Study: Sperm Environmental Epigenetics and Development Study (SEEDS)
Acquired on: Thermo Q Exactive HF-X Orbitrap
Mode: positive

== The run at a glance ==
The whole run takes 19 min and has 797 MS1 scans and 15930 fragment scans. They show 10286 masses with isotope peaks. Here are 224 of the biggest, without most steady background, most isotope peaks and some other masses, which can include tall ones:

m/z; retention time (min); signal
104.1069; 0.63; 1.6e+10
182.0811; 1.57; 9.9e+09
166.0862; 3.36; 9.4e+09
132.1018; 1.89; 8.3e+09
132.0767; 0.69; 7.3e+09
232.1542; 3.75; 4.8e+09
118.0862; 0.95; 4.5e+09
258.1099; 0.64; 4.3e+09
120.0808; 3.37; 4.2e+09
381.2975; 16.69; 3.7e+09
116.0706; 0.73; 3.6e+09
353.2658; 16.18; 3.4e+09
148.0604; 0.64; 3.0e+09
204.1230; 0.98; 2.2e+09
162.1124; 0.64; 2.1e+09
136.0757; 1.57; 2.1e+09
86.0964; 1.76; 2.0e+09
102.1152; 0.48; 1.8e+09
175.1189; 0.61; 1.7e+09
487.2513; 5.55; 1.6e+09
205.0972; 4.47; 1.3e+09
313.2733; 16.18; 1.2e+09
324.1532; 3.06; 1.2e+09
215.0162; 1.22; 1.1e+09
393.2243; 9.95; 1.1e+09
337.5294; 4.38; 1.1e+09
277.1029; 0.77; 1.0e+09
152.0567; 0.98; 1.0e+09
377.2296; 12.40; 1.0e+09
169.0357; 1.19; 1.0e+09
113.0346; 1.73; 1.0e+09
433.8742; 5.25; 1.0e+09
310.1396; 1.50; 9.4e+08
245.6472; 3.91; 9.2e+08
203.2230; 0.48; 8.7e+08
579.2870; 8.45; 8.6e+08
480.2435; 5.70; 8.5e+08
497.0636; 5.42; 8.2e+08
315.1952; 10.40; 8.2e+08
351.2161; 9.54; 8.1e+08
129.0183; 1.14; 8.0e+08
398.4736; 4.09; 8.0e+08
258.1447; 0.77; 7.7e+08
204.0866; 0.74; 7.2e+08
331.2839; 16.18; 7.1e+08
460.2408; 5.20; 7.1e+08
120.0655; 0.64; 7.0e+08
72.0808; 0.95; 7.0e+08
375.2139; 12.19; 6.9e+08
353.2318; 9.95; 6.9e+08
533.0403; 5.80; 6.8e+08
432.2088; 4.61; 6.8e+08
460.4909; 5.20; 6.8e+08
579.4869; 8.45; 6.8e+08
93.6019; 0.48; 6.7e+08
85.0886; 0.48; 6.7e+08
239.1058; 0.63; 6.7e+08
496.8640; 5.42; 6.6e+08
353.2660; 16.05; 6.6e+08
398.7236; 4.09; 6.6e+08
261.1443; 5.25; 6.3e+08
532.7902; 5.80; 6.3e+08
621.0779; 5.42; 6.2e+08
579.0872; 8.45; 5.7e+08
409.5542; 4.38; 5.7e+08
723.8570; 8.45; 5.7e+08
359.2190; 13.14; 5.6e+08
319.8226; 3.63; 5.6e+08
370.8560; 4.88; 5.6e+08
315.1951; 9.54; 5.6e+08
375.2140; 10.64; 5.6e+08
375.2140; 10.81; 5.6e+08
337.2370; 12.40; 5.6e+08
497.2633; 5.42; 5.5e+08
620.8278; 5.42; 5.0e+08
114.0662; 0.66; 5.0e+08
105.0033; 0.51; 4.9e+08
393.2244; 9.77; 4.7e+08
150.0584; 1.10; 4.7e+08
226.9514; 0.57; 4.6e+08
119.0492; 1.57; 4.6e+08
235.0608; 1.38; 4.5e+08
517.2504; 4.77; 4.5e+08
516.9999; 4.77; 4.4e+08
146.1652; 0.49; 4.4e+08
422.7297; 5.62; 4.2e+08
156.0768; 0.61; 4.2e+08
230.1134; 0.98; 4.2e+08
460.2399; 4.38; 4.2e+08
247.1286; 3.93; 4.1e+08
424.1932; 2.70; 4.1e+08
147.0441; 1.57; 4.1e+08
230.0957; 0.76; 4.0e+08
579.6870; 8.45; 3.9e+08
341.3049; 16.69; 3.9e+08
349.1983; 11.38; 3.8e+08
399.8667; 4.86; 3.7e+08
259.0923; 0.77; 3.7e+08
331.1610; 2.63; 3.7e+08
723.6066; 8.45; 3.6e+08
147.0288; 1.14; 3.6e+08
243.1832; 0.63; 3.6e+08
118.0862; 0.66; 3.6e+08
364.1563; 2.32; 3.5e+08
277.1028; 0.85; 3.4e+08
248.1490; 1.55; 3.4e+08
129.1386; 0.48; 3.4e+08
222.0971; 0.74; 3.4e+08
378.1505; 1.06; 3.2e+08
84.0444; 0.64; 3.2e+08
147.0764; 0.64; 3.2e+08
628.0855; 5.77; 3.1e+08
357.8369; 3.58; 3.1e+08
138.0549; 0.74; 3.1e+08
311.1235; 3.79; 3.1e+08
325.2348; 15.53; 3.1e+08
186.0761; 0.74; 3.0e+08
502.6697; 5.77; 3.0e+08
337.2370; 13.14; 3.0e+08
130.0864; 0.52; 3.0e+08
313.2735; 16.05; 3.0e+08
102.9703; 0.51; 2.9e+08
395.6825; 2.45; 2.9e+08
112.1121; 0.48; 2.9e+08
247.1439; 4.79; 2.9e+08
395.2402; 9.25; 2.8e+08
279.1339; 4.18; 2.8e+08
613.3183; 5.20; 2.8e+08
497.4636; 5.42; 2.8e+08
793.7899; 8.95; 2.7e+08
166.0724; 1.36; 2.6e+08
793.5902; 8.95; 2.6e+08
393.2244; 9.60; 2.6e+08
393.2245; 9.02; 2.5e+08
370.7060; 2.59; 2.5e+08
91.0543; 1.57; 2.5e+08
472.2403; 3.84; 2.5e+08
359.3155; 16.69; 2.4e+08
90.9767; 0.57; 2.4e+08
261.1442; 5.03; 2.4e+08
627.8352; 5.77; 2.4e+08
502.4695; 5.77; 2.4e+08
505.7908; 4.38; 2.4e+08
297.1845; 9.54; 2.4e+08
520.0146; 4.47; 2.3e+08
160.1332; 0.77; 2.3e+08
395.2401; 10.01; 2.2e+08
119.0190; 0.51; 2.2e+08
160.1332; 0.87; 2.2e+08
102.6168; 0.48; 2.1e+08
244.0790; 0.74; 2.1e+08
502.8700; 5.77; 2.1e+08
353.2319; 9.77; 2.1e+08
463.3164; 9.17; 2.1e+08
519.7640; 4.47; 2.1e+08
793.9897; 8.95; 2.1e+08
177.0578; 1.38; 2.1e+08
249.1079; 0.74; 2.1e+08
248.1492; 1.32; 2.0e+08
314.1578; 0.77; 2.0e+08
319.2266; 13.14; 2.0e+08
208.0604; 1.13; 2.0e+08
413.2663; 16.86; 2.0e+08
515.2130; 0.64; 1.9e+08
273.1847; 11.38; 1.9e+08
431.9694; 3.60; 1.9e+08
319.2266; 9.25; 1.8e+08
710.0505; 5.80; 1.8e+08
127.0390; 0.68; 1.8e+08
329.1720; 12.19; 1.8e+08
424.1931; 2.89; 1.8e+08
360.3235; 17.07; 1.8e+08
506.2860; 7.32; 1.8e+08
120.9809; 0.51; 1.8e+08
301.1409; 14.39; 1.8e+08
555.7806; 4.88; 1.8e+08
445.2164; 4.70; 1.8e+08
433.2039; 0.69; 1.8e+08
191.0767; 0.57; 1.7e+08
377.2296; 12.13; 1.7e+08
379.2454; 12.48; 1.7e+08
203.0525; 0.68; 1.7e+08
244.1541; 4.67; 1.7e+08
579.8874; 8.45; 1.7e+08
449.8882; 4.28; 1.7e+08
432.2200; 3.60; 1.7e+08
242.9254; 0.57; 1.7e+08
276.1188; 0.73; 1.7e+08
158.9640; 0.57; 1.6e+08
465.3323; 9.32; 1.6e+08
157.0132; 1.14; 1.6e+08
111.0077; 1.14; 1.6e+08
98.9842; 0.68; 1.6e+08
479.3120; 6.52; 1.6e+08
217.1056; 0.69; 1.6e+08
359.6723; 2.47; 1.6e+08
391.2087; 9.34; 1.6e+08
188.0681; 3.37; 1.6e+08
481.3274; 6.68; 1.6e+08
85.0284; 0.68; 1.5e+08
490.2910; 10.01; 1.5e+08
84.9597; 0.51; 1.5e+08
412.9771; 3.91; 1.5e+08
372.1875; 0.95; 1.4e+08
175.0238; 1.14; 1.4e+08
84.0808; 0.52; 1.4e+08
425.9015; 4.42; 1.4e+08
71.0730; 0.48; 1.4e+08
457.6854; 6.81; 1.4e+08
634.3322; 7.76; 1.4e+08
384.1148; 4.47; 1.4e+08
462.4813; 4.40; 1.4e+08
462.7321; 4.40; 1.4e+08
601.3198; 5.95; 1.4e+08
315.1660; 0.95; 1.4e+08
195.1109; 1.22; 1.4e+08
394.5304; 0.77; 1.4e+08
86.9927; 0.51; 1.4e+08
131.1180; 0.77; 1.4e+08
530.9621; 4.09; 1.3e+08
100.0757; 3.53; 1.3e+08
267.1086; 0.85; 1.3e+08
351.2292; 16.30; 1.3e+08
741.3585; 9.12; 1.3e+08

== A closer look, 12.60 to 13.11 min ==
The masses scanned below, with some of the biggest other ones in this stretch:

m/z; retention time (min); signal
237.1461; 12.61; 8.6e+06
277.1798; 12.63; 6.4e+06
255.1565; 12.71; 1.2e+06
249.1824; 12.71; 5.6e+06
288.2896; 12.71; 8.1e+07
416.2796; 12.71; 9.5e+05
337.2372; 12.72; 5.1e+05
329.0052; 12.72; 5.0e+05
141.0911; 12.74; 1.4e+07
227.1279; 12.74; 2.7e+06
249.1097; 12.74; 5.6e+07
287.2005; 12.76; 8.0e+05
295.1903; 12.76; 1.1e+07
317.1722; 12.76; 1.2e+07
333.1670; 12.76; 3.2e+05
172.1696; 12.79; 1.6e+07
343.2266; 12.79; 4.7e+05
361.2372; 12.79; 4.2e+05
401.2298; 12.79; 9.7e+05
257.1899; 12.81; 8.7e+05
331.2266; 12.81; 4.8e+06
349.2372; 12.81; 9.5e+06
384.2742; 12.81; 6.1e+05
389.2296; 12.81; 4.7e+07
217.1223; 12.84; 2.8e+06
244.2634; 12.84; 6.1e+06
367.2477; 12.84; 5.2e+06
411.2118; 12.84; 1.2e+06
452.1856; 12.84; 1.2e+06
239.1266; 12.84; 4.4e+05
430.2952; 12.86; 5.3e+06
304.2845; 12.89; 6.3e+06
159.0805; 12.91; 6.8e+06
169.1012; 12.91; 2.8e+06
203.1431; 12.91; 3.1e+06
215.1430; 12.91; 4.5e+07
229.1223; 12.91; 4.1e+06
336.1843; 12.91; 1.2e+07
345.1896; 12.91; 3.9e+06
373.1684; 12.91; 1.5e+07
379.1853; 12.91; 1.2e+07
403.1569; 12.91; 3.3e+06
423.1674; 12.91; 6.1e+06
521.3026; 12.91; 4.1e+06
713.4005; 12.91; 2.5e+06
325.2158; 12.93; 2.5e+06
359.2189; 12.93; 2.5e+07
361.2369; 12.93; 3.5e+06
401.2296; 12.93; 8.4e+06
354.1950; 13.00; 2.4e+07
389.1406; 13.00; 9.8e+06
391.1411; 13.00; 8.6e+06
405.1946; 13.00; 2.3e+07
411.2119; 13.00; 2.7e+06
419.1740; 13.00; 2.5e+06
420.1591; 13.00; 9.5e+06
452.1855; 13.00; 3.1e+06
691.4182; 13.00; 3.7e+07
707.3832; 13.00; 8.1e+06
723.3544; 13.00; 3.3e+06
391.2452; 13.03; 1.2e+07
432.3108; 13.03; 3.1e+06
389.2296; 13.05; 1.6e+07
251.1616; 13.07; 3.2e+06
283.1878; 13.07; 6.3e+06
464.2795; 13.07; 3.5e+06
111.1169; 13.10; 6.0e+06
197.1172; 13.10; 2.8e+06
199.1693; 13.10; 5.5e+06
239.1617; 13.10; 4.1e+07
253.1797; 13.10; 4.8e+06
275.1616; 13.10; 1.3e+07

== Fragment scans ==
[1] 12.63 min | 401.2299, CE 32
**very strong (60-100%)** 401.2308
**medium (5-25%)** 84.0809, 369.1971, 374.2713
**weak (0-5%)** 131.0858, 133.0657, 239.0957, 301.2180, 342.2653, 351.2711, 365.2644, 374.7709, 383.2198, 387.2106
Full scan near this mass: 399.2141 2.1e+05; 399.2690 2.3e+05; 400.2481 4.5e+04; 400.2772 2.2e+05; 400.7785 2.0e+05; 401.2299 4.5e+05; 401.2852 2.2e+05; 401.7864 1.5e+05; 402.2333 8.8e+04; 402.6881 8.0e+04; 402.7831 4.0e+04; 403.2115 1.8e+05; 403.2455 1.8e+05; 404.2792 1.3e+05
By mass alone: 131.0858 C10H11+, 84.0809 C5H10N+. Formula: undetermined. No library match. The spectrum may be mixed.

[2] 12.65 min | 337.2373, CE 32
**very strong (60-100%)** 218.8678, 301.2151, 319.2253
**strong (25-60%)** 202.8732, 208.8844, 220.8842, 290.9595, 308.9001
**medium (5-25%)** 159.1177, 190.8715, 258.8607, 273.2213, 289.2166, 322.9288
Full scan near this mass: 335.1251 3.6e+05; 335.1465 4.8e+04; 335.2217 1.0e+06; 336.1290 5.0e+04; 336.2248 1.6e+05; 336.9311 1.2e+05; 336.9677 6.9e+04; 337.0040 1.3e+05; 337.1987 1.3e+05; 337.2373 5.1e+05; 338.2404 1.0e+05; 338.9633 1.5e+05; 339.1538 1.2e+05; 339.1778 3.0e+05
C20H33O4+; most likely C20H32O4 as [M+H]+. No structure assigned.

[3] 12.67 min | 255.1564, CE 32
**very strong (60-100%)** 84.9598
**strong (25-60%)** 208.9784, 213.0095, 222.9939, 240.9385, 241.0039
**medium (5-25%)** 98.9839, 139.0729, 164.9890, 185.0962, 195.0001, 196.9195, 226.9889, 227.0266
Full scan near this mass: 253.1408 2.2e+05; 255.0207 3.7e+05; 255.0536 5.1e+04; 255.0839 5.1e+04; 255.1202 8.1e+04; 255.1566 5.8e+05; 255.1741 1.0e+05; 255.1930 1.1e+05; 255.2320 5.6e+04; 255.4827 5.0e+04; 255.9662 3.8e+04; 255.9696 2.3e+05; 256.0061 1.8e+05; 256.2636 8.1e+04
Formula: undetermined. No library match. The spectrum may be mixed.

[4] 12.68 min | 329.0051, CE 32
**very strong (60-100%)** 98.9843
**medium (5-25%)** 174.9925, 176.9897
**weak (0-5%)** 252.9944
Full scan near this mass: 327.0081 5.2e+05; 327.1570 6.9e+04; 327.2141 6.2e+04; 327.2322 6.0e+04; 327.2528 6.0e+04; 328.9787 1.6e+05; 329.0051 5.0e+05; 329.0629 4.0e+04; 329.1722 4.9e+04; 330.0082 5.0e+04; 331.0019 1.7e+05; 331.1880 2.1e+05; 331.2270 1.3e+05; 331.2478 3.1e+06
Best ion formula, uncertain: C9H19Cl3O4P+. What was isolated is the M+2 isotope of that ion. Confidence 0.78.

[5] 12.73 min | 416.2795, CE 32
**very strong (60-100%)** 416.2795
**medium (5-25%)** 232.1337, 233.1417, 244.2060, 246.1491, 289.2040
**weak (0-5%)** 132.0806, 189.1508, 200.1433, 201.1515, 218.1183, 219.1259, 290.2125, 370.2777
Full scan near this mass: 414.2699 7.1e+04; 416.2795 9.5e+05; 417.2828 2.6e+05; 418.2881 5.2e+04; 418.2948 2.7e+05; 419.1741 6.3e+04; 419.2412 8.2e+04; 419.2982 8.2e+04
The ion is C25H38NO4+. Confidence 0.98.
Fragment ions:
  416.2795 C25H38NO4+ precursor
  290.2125 C18H28NO2+
  289.2040 C18H27NO2+•
  246.1491 C15H20NO2+
  244.2060 C17H26N+
  233.1417 C14H19NO2+•
  232.1337 C14H18NO2+
  219.1259 C13H17NO2+•
  218.1183 C13H16NO2+
  201.1515 C14H19N+•
  200.1433 C14H18N+
  189.1508 C13H19N+•
  132.0806 C9H10N+

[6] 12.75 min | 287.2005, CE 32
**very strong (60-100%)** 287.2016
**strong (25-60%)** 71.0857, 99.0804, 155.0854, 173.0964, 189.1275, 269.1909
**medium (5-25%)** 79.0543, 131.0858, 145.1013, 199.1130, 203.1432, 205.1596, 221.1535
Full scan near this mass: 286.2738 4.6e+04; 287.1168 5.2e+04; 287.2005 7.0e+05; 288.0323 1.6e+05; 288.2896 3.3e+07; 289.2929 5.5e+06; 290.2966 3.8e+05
The ion is C19H27O2+. Confidence 0.99.
Fragment ions:
  287.2016 C19H27O2+ precursor
  269.1909 C19H25O+ loss of H2O
  221.1535 C14H21O2+ loss of C5H6
  205.1596 C14H21O+ loss of C5H6O
  203.1432 C14H19O+ loss of C5H8O
  189.1275 C13H17O+ loss of C6H10O
  173.0964 C12H13O+
  155.0854 C12H11+
  145.1013 C11H13+
  131.0858 C10H11+
  99.0804 C6H11O+
  79.0543 C6H7+
  71.0857 C5H11+

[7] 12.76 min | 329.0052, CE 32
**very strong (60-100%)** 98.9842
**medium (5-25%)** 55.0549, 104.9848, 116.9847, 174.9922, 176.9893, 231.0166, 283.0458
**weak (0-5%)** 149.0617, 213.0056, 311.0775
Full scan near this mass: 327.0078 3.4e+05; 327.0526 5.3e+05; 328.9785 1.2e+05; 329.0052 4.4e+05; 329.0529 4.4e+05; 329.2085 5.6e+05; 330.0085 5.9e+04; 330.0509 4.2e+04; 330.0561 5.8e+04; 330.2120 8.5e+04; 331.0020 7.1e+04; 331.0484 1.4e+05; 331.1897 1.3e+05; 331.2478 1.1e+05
Best ion formula, uncertain: C9H19Cl3O4P+. What was isolated is the M+2 isotope of that ion. Confidence 0.78. The spectrum may be mixed.

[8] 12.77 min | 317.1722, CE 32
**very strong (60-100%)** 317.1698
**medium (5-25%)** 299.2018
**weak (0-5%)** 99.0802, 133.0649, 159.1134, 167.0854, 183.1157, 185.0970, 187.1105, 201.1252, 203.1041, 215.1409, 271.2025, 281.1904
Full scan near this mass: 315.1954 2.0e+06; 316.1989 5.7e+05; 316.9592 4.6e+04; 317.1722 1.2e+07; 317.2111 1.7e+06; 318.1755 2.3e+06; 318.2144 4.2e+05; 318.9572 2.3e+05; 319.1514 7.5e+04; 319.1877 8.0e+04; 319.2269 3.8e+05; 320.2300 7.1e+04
By mass alone: 159.1134 C7H15N2O2+, 99.0802 C6H11O+. Formula: undetermined. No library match.

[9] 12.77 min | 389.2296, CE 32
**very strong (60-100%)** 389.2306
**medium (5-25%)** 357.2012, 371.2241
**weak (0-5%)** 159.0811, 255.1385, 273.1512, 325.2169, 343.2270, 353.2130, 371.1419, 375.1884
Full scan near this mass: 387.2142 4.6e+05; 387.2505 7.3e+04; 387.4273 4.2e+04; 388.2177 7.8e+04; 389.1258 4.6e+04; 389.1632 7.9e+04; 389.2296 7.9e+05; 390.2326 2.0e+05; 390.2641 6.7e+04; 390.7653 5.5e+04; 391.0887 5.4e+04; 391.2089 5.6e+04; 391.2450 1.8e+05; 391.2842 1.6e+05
The ion is C21H34NaO5+. A better scan would help confirm this.

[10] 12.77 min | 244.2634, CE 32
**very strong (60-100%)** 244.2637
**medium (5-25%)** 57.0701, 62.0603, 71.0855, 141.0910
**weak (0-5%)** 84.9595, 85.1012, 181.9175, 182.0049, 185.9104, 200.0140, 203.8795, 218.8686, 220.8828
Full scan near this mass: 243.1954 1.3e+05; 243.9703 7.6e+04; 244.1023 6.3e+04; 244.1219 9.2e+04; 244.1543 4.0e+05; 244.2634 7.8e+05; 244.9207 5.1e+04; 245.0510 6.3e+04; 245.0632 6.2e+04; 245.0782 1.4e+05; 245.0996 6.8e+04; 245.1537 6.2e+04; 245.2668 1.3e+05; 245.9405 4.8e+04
C15H34NO+; most likely C15H33NO as [M+H]+. No structure assigned.

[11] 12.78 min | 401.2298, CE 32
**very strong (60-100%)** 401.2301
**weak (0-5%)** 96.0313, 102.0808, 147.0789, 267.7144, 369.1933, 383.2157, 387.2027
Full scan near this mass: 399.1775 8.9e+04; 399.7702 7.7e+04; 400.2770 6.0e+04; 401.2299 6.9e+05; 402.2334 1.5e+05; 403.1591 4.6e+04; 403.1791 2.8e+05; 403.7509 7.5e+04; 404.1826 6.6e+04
Best ion formula, uncertain: C22H34NaO5+. A better scan would help confirm this.

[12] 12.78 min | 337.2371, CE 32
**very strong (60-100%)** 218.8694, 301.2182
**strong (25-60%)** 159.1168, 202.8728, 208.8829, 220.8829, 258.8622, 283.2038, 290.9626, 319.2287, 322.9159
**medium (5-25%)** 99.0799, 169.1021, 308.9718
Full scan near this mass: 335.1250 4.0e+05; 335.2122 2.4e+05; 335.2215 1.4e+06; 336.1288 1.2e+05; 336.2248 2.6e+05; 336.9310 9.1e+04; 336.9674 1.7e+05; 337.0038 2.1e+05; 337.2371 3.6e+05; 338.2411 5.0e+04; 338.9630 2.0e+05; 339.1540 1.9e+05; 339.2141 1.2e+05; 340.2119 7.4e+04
C20H33O4+; most likely C20H32O4 as [M+H]+. No structure assigned. Some main peaks are unassigned, so the spectrum may be mixed. The spectrum may be mixed.

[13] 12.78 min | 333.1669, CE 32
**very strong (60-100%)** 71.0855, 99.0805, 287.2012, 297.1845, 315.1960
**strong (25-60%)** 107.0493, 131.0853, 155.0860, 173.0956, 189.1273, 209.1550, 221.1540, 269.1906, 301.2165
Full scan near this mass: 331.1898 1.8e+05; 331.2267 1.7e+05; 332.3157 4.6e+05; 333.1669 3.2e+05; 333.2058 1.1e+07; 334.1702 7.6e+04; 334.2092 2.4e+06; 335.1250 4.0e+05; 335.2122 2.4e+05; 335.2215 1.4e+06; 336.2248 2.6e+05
By mass alone: 155.0860 C12H11+, 131.0853 C10H11+, 107.0493 C7H7O+, 99.0805 C6H11O+, 71.0855 C5H11+. Formula: undetermined. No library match. The spectrum may be mixed.

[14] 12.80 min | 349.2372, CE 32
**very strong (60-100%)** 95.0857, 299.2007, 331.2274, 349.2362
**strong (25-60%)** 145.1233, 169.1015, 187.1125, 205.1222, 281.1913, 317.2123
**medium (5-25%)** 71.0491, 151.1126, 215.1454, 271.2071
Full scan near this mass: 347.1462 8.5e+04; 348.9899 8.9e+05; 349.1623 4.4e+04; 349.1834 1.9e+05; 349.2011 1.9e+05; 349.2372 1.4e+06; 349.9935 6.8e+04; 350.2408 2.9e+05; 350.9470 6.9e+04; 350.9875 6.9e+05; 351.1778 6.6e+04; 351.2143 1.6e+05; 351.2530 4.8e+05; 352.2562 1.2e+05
The ion is C21H33O4+. Confidence 1.00.
Fragment ions:
  349.2362 C21H33O4+ precursor
  331.2274 C21H31O3+ loss of H2O
  317.2123 C20H29O3+ loss of CH4O
  299.2007 C20H27O2+
  205.1222 C13H17O2+
  187.1125 C13H15O+
  169.1015 C13H13+
  151.1126 C10H15O+
  145.1233 C8H17O2+
  95.0857 C7H11+
  71.0491 C4H7O+

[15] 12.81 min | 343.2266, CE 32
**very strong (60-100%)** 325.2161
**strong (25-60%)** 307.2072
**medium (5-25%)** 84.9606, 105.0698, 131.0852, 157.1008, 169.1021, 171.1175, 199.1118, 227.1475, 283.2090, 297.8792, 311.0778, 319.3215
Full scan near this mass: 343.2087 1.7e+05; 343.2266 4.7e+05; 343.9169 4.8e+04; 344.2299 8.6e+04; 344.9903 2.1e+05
Mass differences fit H2O to 325.2161. Tentative formulas, best first: C22H31O3+, score 0.94. If C22H31O3+: assigned ions: 325.2161 C22H29O2+, 199.1118 C14H15O+, 171.1175 C13H15+, 169.1021 C13H13+, 157.1008 C12H13+, 131.0852 C10H11+, 105.0698 C8H9+. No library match.

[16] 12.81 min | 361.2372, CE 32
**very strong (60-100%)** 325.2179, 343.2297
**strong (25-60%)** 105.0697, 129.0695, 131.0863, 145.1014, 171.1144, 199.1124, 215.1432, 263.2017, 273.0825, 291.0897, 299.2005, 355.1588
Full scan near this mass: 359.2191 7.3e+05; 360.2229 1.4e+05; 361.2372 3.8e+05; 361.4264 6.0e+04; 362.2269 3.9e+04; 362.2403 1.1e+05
The ion is C22H33O4+. Confidence 0.99.
Fragment ions:
  299.2005 C20H27O2+ loss of C2H6O2
  263.2017 C17H27O2+ loss of C5H6O2
  215.1432 C15H19O+
  199.1124 C14H15O+
  145.1014 C11H13+
  131.0863 C10H11+
  129.0695 C10H9+
  105.0697 C8H9+
Chance of each structure for C22H32O4 [M+H]+:
  CC12CCC3(CC1=CCC1C2CCC2(CCO)C(=O)CCC12)OCCO3 14%
  CC12CCC(O)CC1CCC1C2CCC2C(C3=CC(=O)OC3)CCC21O 6%
  CC(C=CC=O)=C1C(=O)CC2C1(C)CCC1C(C)(CO)C(O)CCC21C 3%
  not listed 77%

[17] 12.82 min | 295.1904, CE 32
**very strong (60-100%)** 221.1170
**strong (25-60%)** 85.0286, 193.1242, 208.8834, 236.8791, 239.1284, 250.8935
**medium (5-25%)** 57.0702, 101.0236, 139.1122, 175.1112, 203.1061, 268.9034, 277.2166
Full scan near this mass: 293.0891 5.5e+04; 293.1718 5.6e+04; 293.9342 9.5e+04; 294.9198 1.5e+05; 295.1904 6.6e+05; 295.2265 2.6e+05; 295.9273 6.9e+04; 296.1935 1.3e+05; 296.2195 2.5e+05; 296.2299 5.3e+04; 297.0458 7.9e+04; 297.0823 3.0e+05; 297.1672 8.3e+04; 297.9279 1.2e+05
C17H27O4+; most likely C17H26O4 as [M+H]+. No structure assigned. Confidence 0.82.
Fragment ions:
  239.1284 C13H19O4+ loss of C4H8
  221.1170 C13H17O3+ loss of C4H10O
  175.1112 C12H15O+
  139.1122 C9H15O+
  101.0236 C4H5O3+
  85.0286 C4H5O2+
  57.0702 C4H9+

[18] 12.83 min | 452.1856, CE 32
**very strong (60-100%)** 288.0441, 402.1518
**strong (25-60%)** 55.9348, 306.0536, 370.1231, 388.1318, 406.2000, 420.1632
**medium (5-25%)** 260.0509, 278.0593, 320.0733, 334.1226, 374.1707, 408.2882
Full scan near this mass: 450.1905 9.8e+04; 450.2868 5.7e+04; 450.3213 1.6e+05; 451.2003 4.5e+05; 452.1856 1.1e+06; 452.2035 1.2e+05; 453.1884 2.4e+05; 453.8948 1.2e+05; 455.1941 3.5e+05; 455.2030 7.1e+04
Reads as iron adduct ion (FeC17H37N4O4Cl+). A better scan would help confirm this. Confidence 0.74.

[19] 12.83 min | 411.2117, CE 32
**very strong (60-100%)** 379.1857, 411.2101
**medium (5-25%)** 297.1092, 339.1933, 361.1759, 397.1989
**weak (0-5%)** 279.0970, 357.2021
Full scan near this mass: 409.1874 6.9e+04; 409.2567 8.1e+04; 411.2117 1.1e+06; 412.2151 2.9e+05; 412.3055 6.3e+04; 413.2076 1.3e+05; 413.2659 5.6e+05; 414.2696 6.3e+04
Appears at about the same time as scan 9, and the two masses fit one molecule, C21H34O5, as [M+Na]+ there and [M+2Na-H]+ here. From this scan alone: Mass differences fit CH4O to 379.1857. Formula: undetermined. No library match.

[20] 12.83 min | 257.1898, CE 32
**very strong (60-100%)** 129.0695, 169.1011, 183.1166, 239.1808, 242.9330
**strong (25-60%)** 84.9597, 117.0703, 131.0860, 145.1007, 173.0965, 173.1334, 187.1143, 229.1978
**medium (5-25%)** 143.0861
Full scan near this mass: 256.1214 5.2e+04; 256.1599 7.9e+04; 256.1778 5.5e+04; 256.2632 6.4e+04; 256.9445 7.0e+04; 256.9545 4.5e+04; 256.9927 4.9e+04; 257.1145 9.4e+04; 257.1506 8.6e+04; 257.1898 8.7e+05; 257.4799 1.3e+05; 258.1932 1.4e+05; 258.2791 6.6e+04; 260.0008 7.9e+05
By mass alone: 169.1011 C13H13+, 145.1007 C11H13+, 143.0861 C11H11+, 131.0860 C10H11+, 129.0695 C10H9+, 117.0703 C9H9+. Formula: undetermined. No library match.

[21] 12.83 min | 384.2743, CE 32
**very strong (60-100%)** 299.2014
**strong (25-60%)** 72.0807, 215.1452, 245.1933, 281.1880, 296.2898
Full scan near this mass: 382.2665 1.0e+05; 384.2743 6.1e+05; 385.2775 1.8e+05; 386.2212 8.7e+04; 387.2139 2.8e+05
Elutes with scan 9, and the two masses fit one molecule, C21H34O5, as [M+Na]+ there and [M+NH4]+ here. So this ion is probably C21H38NO5+.

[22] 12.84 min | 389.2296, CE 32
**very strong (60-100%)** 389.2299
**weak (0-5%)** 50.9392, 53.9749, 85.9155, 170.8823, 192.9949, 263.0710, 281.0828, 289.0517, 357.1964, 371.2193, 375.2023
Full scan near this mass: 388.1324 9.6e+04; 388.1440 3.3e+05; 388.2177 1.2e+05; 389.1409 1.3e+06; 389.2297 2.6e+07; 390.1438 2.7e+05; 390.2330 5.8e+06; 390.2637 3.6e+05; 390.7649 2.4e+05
The ion is C21H34NaO5+. A better scan would help confirm this.

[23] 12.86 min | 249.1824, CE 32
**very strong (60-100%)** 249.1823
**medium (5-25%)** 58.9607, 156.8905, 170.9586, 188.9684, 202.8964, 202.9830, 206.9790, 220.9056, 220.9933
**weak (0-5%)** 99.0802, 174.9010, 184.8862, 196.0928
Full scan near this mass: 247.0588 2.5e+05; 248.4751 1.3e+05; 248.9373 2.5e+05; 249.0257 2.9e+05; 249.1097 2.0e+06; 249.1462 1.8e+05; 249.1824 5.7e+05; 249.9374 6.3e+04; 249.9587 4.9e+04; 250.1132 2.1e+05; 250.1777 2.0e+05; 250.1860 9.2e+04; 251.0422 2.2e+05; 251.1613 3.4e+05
Likely inorganic or metal-containing ion. Confidence 0.80. The spectrum may be mixed.

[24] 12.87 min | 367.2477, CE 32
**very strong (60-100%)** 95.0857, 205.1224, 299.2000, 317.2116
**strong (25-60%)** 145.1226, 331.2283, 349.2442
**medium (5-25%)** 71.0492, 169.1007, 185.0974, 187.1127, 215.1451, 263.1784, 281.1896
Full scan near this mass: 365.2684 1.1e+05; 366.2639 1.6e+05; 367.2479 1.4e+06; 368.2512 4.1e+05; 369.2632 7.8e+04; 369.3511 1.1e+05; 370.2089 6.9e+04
Comes out with scan 9, and the two masses fit one molecule, C21H34O5, as [M+Na]+ there and [M+H]+ here. From this scan alone: Tentative formulas, best first: C21H35O5+, score 0.68. If C21H35O5+: assigned product ions: 317.2116 C20H29O3+, 299.2000 C20H27O2+, 281.1896 C20H25O+, 205.1224 C13H17O2+, 187.1127 C13H15O+, 169.1007 C13H13+, 145.1226 C8H17O2+, 95.0857 C7H11+, 71.0492 C4H7O+. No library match.

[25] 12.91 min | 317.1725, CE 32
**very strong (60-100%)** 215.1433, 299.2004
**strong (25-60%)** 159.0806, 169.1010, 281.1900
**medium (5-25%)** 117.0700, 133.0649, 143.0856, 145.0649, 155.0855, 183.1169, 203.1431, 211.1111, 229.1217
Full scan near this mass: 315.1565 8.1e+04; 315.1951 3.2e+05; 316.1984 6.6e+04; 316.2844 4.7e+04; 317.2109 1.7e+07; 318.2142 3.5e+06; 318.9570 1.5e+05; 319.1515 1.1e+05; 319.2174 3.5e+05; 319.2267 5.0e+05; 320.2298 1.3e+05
Elutes with scan 17, and the two masses fit one molecule, C17H26O4, as [M+H]+ there and [M+Na]+ here. The ion is then C17H26NaO4+.
Fragment ions:
  229.1217 C15H17O2+
  215.1433 C15H19O+
  211.1111 C15H15O+
  203.1431 C14H19O+
  183.1169 C14H15+
  169.1010 C13H13+
  159.0806 C11H11O+
  155.0855 C12H11+
  145.0649 C10H9O+
  143.0856 C11H11+
  133.0649 C9H9O+
  117.0700 C9H9+

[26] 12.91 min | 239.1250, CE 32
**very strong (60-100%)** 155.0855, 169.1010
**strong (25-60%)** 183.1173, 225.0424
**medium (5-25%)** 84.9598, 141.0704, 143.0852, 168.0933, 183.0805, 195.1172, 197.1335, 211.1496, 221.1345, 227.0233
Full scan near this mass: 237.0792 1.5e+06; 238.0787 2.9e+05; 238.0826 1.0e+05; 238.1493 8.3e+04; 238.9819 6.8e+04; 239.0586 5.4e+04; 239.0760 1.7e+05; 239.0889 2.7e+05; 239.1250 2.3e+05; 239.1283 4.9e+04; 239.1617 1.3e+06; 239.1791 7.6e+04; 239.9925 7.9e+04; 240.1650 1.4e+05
Best ion formula, uncertain: C11H20NaO4+. A better scan would help confirm this. The spectrum may be mixed.

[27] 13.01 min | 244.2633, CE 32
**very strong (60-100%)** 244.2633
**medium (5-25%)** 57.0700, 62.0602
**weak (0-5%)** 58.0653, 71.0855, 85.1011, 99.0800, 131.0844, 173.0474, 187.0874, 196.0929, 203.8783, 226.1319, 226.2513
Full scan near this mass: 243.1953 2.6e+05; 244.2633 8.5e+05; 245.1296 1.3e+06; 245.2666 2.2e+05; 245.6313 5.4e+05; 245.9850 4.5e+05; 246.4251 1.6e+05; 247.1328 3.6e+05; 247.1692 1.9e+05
Best ion formula, uncertain: C15H34NO+. A better scan would help confirm this. Confidence 0.86.
Fragment ions:
  244.2633 C15H34NO+ precursor
  99.0800 C6H11O+
  85.1011 C6H13+
  71.0855 C5H11+
  62.0602 C2H8NO+
  58.0653 C3H8N+
  57.0700 C4H9+

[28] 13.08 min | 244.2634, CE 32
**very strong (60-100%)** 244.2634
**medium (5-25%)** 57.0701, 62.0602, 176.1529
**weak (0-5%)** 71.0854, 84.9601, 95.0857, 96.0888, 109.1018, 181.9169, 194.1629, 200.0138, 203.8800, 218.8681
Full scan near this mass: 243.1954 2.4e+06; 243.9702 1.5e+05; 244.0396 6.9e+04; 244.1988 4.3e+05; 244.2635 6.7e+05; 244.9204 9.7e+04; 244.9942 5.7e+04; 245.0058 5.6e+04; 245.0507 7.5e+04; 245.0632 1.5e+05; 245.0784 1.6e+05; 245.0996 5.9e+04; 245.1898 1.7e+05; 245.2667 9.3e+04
The ion is C15H34NO+. The spectrum may be mixed.

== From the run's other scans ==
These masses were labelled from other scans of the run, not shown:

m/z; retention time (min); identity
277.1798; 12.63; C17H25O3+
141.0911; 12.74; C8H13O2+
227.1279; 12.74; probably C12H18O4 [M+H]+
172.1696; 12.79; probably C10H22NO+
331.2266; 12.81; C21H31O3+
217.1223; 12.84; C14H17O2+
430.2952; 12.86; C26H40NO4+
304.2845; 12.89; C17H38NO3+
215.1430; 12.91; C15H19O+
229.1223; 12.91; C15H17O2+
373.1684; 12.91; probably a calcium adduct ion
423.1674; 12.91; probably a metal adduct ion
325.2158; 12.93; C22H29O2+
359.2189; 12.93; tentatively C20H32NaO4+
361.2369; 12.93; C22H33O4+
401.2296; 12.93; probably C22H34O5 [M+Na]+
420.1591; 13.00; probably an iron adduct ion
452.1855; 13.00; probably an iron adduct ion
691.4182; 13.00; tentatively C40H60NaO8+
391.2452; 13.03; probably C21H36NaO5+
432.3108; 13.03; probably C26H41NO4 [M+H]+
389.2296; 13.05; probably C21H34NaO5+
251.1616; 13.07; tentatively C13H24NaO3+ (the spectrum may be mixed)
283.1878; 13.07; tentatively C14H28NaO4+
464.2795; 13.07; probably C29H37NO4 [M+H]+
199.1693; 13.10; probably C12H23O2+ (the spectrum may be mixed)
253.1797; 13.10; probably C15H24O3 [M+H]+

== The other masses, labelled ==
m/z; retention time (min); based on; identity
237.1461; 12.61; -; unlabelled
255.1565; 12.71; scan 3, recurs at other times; unlabelled (perhaps background, or a peak's tail)
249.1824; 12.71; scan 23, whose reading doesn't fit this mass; unlabelled
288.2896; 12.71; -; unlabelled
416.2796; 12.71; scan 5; C25H38NO4+
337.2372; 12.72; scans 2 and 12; probably C20H32O4 [M+H]+
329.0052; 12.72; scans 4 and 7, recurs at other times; perhaps an isotope peak of C9H19Cl3O4P+ (perhaps background, or a peak's tail)
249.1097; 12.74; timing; probably [M+Na]+ of the molecule that gives 227.1279 (C12H18O4)
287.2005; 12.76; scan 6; C19H27O2+
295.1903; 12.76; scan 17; probably C17H26O4 [M+H]+
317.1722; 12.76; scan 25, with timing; probably [M+Na]+ of the molecule that gives 295.1903 (C17H26O4)
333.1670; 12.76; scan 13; unlabelled
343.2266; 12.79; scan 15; unlabelled
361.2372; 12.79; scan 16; C22H33O4+
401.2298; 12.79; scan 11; tentatively C22H34NaO5+
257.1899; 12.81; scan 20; unlabelled
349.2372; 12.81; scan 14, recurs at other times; C21H33O4+ (perhaps background, or a peak's tail)
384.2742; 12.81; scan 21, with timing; probably [M+NH4]+ of the molecule that gives 389.2296 (C21H34O5)
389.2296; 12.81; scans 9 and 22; probably C21H34NaO5+, which with 367.2477, 384.2742 and 411.2118 fits [M+Na]+ of C21H34O5
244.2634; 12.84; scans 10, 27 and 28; probably C15H33NO [M+H]+
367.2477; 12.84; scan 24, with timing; probably [M+H]+ of the molecule that gives 389.2296 (C21H34O5)
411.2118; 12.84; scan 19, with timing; probably [M+2Na-H]+ of the molecule that gives 389.2296 (C21H34O5)
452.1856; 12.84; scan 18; probably an iron adduct ion
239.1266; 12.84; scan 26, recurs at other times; tentatively C11H20NaO4+ (the spectrum may be mixed) (perhaps background, or a peak's tail)
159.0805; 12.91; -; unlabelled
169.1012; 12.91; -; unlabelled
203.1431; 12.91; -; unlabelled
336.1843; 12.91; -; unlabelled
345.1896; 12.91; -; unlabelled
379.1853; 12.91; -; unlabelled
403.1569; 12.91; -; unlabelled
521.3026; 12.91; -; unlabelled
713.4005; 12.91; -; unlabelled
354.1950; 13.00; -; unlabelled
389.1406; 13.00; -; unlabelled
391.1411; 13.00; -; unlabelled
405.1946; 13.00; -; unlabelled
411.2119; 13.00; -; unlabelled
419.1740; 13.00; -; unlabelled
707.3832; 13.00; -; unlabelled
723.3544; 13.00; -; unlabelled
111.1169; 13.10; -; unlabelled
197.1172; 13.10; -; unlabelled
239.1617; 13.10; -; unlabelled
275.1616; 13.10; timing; probably [M+Na]+ of the molecule that gives 253.1797 (C15H24O3)

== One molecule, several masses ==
- At 12.74 min, 2 masses probably come from one molecule, C12H18O4: 227.1279 [M+H]+ and 249.1097 [M+Na]+.
- At 12.76 min, 2 masses probably come from one molecule, C17H26O4: 295.1903 [M+H]+ and 317.1722 [M+Na]+.
- At 12.81 min, 4 masses probably come from one molecule, C21H34O5: 389.2296 [M+Na]+, 367.2477 [M+H]+, 384.2742 [M+NH4]+ and 411.2118 [M+2Na-H]+.
- At 13.10 min, 2 masses probably come from one molecule, C15H24O3: 253.1797 [M+H]+ and 275.1616 [M+Na]+.